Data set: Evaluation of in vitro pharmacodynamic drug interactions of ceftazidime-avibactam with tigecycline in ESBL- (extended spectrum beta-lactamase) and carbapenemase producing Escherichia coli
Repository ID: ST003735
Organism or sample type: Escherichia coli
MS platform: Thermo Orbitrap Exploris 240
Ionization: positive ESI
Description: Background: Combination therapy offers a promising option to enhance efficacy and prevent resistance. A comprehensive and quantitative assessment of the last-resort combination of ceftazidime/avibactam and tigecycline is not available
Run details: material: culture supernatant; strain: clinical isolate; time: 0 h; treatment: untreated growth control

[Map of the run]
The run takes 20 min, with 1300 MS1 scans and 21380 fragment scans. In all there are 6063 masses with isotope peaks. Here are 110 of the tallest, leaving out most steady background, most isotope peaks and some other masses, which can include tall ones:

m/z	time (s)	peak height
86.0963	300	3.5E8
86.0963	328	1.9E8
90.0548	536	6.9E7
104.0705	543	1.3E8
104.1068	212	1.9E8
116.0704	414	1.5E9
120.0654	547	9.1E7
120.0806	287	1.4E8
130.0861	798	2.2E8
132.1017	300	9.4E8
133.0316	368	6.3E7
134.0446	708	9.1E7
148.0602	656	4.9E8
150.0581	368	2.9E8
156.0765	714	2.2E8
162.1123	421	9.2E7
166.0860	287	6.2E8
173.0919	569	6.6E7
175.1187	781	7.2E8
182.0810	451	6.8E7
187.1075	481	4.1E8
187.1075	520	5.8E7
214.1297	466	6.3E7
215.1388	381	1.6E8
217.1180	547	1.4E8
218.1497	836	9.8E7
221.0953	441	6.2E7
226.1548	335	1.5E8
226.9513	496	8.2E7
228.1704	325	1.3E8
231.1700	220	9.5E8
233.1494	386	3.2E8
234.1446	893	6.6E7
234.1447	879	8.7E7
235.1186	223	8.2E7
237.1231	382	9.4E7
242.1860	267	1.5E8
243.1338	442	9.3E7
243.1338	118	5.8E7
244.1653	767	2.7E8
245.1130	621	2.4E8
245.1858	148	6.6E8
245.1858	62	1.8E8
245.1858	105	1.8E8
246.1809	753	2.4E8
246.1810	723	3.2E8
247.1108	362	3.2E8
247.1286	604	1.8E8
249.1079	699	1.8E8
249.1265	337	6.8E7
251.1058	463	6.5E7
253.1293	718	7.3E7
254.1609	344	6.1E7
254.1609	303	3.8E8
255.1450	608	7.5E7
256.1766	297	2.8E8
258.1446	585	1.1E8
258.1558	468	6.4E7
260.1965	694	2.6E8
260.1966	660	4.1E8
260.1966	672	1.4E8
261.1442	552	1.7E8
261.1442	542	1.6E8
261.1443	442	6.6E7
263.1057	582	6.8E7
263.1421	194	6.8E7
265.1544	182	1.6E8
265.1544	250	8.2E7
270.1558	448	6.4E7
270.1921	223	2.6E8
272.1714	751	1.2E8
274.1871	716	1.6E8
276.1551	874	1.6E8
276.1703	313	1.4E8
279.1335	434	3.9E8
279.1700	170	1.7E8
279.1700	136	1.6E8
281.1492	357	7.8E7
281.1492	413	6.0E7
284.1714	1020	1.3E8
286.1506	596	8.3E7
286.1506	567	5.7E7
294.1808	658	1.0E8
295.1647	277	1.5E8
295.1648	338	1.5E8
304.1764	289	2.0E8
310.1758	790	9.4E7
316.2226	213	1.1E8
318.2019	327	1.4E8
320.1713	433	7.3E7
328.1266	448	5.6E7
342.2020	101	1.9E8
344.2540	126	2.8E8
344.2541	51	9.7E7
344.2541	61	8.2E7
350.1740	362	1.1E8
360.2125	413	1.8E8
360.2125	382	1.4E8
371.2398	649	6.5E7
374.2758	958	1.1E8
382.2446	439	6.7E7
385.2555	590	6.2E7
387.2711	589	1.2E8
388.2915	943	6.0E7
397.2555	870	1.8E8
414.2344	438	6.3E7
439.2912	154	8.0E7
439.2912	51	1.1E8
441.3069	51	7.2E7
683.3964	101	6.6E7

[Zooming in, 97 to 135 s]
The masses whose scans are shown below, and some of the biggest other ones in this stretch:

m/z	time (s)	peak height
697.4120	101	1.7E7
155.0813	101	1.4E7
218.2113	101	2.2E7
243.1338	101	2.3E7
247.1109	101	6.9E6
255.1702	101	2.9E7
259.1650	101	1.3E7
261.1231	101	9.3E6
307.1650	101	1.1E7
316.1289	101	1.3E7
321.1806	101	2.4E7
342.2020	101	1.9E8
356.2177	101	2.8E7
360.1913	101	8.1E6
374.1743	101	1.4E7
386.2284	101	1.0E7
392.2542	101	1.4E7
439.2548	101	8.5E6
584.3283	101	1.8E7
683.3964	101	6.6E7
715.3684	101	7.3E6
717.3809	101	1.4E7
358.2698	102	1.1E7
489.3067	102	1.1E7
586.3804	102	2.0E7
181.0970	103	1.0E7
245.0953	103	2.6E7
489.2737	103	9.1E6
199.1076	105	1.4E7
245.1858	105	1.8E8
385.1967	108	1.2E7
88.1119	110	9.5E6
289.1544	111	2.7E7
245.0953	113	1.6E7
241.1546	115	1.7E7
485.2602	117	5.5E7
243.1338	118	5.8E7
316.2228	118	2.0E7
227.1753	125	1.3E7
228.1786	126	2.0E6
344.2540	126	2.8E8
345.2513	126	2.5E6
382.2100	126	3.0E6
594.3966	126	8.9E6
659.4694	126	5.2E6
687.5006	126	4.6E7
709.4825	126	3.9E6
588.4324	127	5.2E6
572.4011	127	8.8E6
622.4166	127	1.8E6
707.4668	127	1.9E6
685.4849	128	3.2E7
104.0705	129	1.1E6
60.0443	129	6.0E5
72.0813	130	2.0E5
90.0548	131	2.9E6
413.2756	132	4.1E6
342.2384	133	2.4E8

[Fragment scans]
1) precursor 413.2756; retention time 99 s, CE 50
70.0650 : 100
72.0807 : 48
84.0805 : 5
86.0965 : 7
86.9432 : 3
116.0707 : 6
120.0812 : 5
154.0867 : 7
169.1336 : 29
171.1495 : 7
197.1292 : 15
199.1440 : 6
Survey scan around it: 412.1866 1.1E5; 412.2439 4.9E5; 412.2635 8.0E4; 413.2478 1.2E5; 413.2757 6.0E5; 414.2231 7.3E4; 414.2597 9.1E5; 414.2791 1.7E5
Ion C20H37N4O5+, likely [M+H]+ of C20H36N4O5; structure open. (p = 0.99). Likely class: Polypeptides.
Structure candidates for C20H36N4O5 [M+H]+, most likely first: 0.20 CC(C)C(NC(=O)C(NC(=O)C(NC(=O)C1CCCN1)C(C)C)C(C)C)C(=O)O (in silico); 0.80 not listed
Peak assignments: 70.0650 C4H8N+; 72.0807 C4H10N+; 84.0805 C5H10N+; 86.0965 C5H12N+; 116.0707 C5H10NO2+; 120.0812 C8H10N+; 154.0867 C8H12NO2+; 169.1336 C9H17N2O+; 171.1495 C9H19N2O+; 197.1292 C10H17N2O2+; 199.1440 C10H19N2O2+

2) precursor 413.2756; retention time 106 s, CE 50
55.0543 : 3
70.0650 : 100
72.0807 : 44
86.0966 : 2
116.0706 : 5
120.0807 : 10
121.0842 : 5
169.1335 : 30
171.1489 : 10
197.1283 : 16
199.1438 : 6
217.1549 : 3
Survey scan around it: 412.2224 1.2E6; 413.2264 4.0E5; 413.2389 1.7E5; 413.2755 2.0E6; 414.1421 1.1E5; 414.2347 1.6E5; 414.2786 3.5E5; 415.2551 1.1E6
Ion C20H37N4O5+, likely [M+H]+ of C20H36N4O5; structure open. (p = 1.00).
Structure candidates for C20H36N4O5 [M+H]+, most likely first: 0.20 CC(C)C(NC(=O)C(NC(=O)C(NC(=O)C1CCCN1)C(C)C)C(C)C)C(=O)O (in silico); 0.80 not listed
Peak assignments: 70.0650 C4H8N+; 72.0807 C4H10N+; 116.0706 C5H10NO2+; 120.0807 C8H10N+; 169.1335 C9H17N2O+; 171.1489 C9H19N2O+; 197.1283 C10H17N2O2+; 199.1438 C10H19N2O2+

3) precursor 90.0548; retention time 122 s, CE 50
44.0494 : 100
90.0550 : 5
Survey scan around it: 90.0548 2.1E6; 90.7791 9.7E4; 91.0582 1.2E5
Tentatively Alanine, CC(N)C(=O)O (C3H7NO2, [M+H]+). (p = 0.51).
Structure candidates for C3H7NO2 [M+H]+, most likely first: 0.51 Alanine, CC(N)C(=O)O; 0.13 Sarcosine, CNCC(=O)O; 0.36 not listed
Peak assignments: 44.0494 C2H6N+ (CH2O2 lost); 90.0550 precursor

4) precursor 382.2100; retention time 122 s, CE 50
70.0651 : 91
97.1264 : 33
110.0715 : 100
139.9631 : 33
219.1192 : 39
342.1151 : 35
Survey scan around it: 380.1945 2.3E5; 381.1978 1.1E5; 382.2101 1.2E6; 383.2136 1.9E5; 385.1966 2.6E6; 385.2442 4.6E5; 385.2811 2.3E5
Tentatively Leu-Ile-Val, CCC(C)C(NC(=O)C(N)CC(C)C)C(=O)NC(C(=O)O)C(C)C or a related isomer (C17H33N3O4, [M+K]+). Another ion of the same compound would help confirm this. (p = 0.51).
Peak assignments: 70.0651 C4H8N+; 110.0715 C5H8N3+

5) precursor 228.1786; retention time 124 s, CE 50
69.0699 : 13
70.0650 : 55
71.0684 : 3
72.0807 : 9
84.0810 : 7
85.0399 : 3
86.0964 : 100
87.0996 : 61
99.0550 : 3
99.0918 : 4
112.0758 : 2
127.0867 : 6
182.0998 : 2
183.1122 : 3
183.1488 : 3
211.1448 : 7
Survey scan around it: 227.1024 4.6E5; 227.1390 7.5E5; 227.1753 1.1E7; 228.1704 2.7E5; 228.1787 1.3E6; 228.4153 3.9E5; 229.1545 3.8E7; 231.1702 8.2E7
The ion is C12H23N2O2+. The selected precursor is its M+1 isotope peak. (p = 0.97) The spectrum may be mixed.

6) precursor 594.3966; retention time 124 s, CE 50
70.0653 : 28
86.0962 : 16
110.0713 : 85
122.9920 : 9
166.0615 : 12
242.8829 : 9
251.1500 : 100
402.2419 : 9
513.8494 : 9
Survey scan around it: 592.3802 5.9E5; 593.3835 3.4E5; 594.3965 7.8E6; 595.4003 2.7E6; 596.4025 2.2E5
Ion C29H52N7O6+, likely [M+H]+ of C29H51N7O6; structure open. (p = 0.71).
Peak assignments: 70.0653 C4H8N+; 86.0962 C5H12N+; 110.0713 C5H8N3+; 166.0615 C7H8N3O2+; 251.1500 C12H19N4O2+

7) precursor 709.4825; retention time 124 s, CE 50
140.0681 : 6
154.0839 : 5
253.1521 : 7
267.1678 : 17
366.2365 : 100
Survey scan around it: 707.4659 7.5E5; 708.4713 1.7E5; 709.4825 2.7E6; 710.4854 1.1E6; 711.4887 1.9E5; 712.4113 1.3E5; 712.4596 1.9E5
Appears at about the same time as scan 4, and the two masses fit one molecule, C17H33N3O4, as [M+K]+ there and [2M+Na]+ here. So this ion is probably C34H66N6NaO8+.
Peak assignments: 140.0681 C5H11NNaO2+; 154.0839 C6H13NNaO2+; 253.1521 C11H22N2NaO3+; 267.1678 C12H24N2NaO3+; 366.2365 C17H33N3NaO4+

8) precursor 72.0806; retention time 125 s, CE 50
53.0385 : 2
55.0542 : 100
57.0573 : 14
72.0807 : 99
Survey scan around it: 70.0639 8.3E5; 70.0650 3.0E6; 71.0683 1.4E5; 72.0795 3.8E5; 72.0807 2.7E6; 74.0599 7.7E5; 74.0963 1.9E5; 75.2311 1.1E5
The ion is C4H10N+. Possibly formed in the source. (p = 1.00).
Peak assignments: 55.0542 C4H7+ (NH3 lost); 72.0807 precursor

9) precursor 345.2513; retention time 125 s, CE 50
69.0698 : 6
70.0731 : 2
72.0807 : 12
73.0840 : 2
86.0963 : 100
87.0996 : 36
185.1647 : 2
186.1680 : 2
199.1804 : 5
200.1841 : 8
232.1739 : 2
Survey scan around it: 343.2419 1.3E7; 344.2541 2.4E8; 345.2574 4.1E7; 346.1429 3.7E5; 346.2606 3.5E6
Small ions: 86.0963 C5H12N+, 72.0807 C4H10N+, 69.0698 C5H9+. Formula: undetermined. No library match. The spectrum may be mixed.

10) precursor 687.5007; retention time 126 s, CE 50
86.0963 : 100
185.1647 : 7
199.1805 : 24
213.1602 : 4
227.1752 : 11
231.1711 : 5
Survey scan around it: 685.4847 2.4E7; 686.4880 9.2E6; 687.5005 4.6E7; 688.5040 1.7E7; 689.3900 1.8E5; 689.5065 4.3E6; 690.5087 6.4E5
Tentative composition C34H67N6O8+. (p = 0.79).
Structure candidates for C17H33N3O4 [2M+H]+, most likely first: 0.10 Leu-Leu-Val, CC(C)CC(N)C(=O)NC(CC(C)C)C(=O)NC(C(=O)O)C(C)C; 0.03 Leu-Ile-Val, CCC(C)C(NC(=O)C(N)CC(C)C)C(=O)NC(C(=O)O)C(C)C; 0.03 Ile-Leu-Val, CCC(C)C(N)C(=O)NC(CC(C)C)C(=O)NC(C(=O)O)C(C)C; 0.84 not listed
Peak assignments: 86.0963 C5H12N+; 185.1647 C10H21N2O+; 199.1805 C11H23N2O+; 227.1752 C12H23N2O2+; 231.1711 C11H23N2O3+

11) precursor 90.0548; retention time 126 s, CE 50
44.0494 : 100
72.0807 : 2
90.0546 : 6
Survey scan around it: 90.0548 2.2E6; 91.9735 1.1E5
Tentatively Alanine, CC(N)C(=O)O (C3H7NO2, [M+H]+). (p = 0.51). Likely class: Carboxylic acids and derivatives.
Structure candidates for C3H7NO2 [M+H]+, most likely first: 0.51 Alanine, CC(N)C(=O)O; 0.13 Sarcosine, CNCC(=O)O; 0.36 not listed
Peak assignments: 44.0494 C2H6N+ (CH2O2 lost); 90.0546 precursor

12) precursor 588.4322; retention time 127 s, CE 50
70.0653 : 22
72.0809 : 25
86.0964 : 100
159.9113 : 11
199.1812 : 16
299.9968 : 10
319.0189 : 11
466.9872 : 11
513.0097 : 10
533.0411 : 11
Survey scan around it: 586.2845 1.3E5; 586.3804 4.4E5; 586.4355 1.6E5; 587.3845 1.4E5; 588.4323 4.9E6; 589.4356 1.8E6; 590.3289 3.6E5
Small ions: 86.0964 C5H12N+, 72.0809 C4H10N+, 70.0653 C4H8N+. Formula: undetermined. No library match.

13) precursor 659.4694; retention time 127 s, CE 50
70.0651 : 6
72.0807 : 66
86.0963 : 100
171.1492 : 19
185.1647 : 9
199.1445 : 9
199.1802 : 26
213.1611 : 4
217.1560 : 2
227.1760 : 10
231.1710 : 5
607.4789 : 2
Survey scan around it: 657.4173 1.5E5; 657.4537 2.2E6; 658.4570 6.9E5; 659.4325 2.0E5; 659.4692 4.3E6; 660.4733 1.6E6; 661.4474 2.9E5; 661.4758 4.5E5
Tentative composition C32H63N6O8+. (p = 0.84).
Structure candidates for C16H31N3O4 [2M+H]+, most likely first: 0.18 Val-Leu-Val, CC(C)CC(NC(=O)C(N)C(C)C)C(=O)NC(C(=O)O)C(C)C; 0.08 Val-Val-Ile, CCC(C)C(NC(=O)C(NC(=O)C(N)C(C)C)C(C)C)C(=O)O; 0.05 Val-Ile-Val, CCC(C)C(NC(=O)C(N)C(C)C)C(=O)NC(C(=O)O)C(C)C; 0.04 Val-Val-Leu, CC(C)CC(NC(=O)C(NC(=O)C(N)C(C)C)C(C)C)C(=O)O; 0.65 not listed
Peak assignments: 70.0651 C4H8N+; 72.0807 C4H10N+; 86.0963 C5H12N+; 171.1492 C9H19N2O+; 185.1647 C10H21N2O+; 199.1445 C10H19N2O2+; 199.1802 C11H23N2O+; 227.1760 C12H23N2O2+; 231.1710 C11H23N2O3+

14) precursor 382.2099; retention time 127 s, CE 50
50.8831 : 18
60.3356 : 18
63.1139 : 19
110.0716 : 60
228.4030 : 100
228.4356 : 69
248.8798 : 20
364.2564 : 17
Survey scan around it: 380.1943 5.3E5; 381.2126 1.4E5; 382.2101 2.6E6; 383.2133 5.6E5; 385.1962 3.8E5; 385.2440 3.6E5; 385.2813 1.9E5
The ion is C17H33KN3O4+. Another ion of the same compound would help confirm this. Much of the strong signal is not assigned to this ion.

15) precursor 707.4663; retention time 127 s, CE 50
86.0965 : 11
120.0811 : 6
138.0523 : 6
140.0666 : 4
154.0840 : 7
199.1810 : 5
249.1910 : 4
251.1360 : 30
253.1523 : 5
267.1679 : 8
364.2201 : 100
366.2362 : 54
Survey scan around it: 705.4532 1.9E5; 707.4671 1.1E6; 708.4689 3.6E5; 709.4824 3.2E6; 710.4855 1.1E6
Small ions: 120.0811 C8H10N+, 86.0965 C5H12N+. Formula: undetermined. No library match.

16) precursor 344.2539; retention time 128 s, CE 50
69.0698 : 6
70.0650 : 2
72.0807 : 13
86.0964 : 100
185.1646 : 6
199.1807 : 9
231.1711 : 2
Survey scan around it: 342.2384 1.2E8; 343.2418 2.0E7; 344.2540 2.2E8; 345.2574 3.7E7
Appears at about the same time as scan 4, and together they fit one molecule, C17H33N3O4, as [M+K]+ there and [M+H]+ here. So this ion is probably C17H34N3O4+.
Structure candidates for C17H33N3O4 [M+H]+, most likely first: 0.08 Ile-Ile-Val, CCC(C)C(N)C(=O)NC(C(=O)NC(C(=O)O)C(C)C)C(C)CC; 0.07 Leu-Ile-Val, CCC(C)C(NC(=O)C(N)CC(C)C)C(=O)NC(C(=O)O)C(C)C; 0.06 Ile-Leu-Val, CCC(C)C(N)C(=O)NC(CC(C)C)C(=O)NC(C(=O)O)C(C)C; 0.04 Leu-Leu-Val, CC(C)CC(N)C(=O)NC(CC(C)C)C(=O)NC(C(=O)O)C(C)C; 0.75 not listed
Peak assignments: 69.0698 C5H9+; 72.0807 C4H10N+; 86.0964 C5H12N+; 185.1646 C10H21N2O+; 199.1807 C11H23N2O+

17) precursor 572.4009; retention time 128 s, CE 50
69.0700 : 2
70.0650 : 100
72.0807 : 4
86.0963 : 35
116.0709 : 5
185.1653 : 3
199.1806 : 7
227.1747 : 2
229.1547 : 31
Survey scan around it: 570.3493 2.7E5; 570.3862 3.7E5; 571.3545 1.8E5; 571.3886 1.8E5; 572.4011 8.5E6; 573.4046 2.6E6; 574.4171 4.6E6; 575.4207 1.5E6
Tentative composition C28H54N5O7+. This scan alone may not settle the call. (p = 0.70).
Peak assignments: 70.0650 C4H8N+; 86.0963 C5H12N+; 116.0709 C5H10NO2+; 199.1806 C11H23N2O+; 229.1547 C11H21N2O3+

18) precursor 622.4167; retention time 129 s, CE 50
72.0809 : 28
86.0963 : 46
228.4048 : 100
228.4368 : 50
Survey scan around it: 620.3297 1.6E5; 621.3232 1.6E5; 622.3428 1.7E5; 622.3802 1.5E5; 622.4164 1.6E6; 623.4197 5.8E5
Tentative composition C32H56N5O7+. This scan alone may not settle the call. Much of the strong signal is not assigned to this ion.

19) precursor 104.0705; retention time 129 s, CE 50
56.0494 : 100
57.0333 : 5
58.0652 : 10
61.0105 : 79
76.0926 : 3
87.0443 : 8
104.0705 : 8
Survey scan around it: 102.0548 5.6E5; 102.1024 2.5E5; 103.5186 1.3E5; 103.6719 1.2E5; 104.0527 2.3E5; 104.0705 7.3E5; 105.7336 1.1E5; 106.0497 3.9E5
Ion C4H10NO2+, likely [M+H]+ of C4H9NO2; structure open. (p = 0.86).
Structure candidates for C4H9NO2 [M+H]+, most likely first: 0.11 (3-aminooxetan-3-yl)methanol, NC1(CO)COC1; 0.89 not listed
Peak assignments: 56.0494 C3H6N+ (CH4O2 lost); 57.0333 C3H5O+ (CH5NO lost); 58.0652 C3H8N+ (CH2O2 lost); 87.0443 C4H7O2+ (NH3 lost); 104.0705 precursor

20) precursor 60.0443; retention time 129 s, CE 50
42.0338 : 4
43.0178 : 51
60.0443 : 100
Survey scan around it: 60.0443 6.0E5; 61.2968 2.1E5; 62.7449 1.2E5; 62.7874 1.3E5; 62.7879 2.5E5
The ion is C2H6NO+. (p = 1.00). Likely class: Carboximidic acids and derivatives.
Peak assignments: 42.0338 C2H4N+ (H2O lost); 43.0178 C2H3O+ (NH3 lost); 60.0443 precursor

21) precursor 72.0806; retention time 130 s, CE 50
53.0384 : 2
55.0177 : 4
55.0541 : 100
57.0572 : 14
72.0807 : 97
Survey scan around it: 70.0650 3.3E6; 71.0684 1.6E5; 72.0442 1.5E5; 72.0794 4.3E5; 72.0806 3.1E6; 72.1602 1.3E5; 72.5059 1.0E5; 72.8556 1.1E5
Comes out with scan 18, whose fragments include this mass, so it may be a piece formed before the scan. Going by this scan only: The ion is C4H10N+. Possibly formed in the source. (p = 1.00).
Peak assignments: 55.0541 C4H7+ (NH3 lost); 72.0807 precursor

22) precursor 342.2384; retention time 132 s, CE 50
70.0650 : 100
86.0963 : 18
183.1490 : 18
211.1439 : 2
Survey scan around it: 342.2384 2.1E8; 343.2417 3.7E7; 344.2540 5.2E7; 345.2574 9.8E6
The ion is C17H32N3O4+. (p = 1.00). Likely class: Carboxylic acids and derivatives.
Peak assignments: 70.0650 C4H8N+; 86.0963 C5H12N+; 183.1490 C10H19N2O+

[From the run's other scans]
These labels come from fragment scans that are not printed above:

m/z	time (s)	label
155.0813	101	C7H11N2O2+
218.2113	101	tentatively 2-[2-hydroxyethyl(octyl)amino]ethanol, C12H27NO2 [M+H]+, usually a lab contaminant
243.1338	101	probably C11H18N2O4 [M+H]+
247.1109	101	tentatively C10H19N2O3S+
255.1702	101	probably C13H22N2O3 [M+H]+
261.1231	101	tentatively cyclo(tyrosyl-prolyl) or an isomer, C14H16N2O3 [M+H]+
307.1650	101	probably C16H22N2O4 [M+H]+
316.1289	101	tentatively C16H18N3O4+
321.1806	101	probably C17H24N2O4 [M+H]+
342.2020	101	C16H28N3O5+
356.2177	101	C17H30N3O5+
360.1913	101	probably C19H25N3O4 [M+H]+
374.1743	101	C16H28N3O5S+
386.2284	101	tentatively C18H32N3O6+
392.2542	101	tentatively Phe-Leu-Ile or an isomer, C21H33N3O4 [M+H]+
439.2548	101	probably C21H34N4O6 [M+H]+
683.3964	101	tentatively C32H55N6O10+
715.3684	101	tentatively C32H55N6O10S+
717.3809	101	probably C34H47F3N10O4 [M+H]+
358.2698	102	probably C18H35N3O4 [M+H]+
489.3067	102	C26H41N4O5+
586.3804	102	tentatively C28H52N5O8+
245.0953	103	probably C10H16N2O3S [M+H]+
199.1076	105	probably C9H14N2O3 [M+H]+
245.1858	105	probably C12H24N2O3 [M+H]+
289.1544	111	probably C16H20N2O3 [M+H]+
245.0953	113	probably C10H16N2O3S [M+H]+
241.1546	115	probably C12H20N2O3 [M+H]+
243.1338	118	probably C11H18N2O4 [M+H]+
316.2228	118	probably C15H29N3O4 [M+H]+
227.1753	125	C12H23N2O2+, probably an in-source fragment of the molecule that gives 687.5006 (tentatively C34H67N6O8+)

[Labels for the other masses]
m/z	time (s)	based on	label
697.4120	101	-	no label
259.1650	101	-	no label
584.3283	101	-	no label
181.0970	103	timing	probably [M+H-H2O]+ of the molecule that gives 199.1076 (C9H14N2O3)
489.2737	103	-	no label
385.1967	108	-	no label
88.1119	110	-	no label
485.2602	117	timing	probably [2M+H]+ of the molecule that gives 243.1338 (C11H18N2O4)
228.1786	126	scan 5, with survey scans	probably an isotope peak of 227.1753
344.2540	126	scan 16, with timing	probably [M+H]+ of the molecule that gives 382.2100 (tentatively Leu-Ile-Val or an isomer)
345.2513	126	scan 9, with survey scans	probably an isotope peak of 344.2540
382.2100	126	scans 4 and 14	tentatively Leu-Ile-Val or an isomer, C17H33N3O4 [M+K]+
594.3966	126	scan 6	probably C29H51N7O6 [M+H]+
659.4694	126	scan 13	tentatively C32H63N6O8+
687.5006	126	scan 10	tentatively C34H67N6O8+
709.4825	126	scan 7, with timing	probably [2M+Na]+ of the molecule that gives 382.2100 (tentatively Leu-Ile-Val or an isomer)
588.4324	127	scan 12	no label
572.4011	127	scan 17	tentatively C28H54N5O7+
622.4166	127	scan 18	tentatively C32H56N5O7+ (the spectrum may be mixed)
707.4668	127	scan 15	no label
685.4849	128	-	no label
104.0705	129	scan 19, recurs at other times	probably C4H9NO2 [M+H]+ (perhaps background, or a peak's tail)
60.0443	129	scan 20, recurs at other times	C2H6NO+ (perhaps background, or a peak's tail)
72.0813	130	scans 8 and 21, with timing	C4H10N+, probably an in-source fragment of the molecule that gives 622.4166 (tentatively C32H56N5O7+)
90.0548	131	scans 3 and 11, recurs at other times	tentatively Alanine, C3H7NO2 [M+H]+ (perhaps background, or a peak's tail)
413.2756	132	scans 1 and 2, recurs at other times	probably C20H36N4O5 [M+H]+ (perhaps background, or a peak's tail)
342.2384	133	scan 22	C17H32N3O4+

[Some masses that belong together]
- At 105 s, 2 masses probably come from one molecule, C9H14N2O3: 199.1076 [M+H]+ and 181.0970 [M+H-H2O]+.
- At 118 s, 2 masses probably come from one molecule, C11H18N2O4: 243.1338 [M+H]+ and 485.2602 [2M+H]+.
- At 126 s, 3 masses probably come from one molecule, tentatively Leu-Ile-Val or an isomer (C17H33N3O4): 382.2100 [M+K]+, 344.2540 [M+H]+ and 709.4825 [2M+Na]+.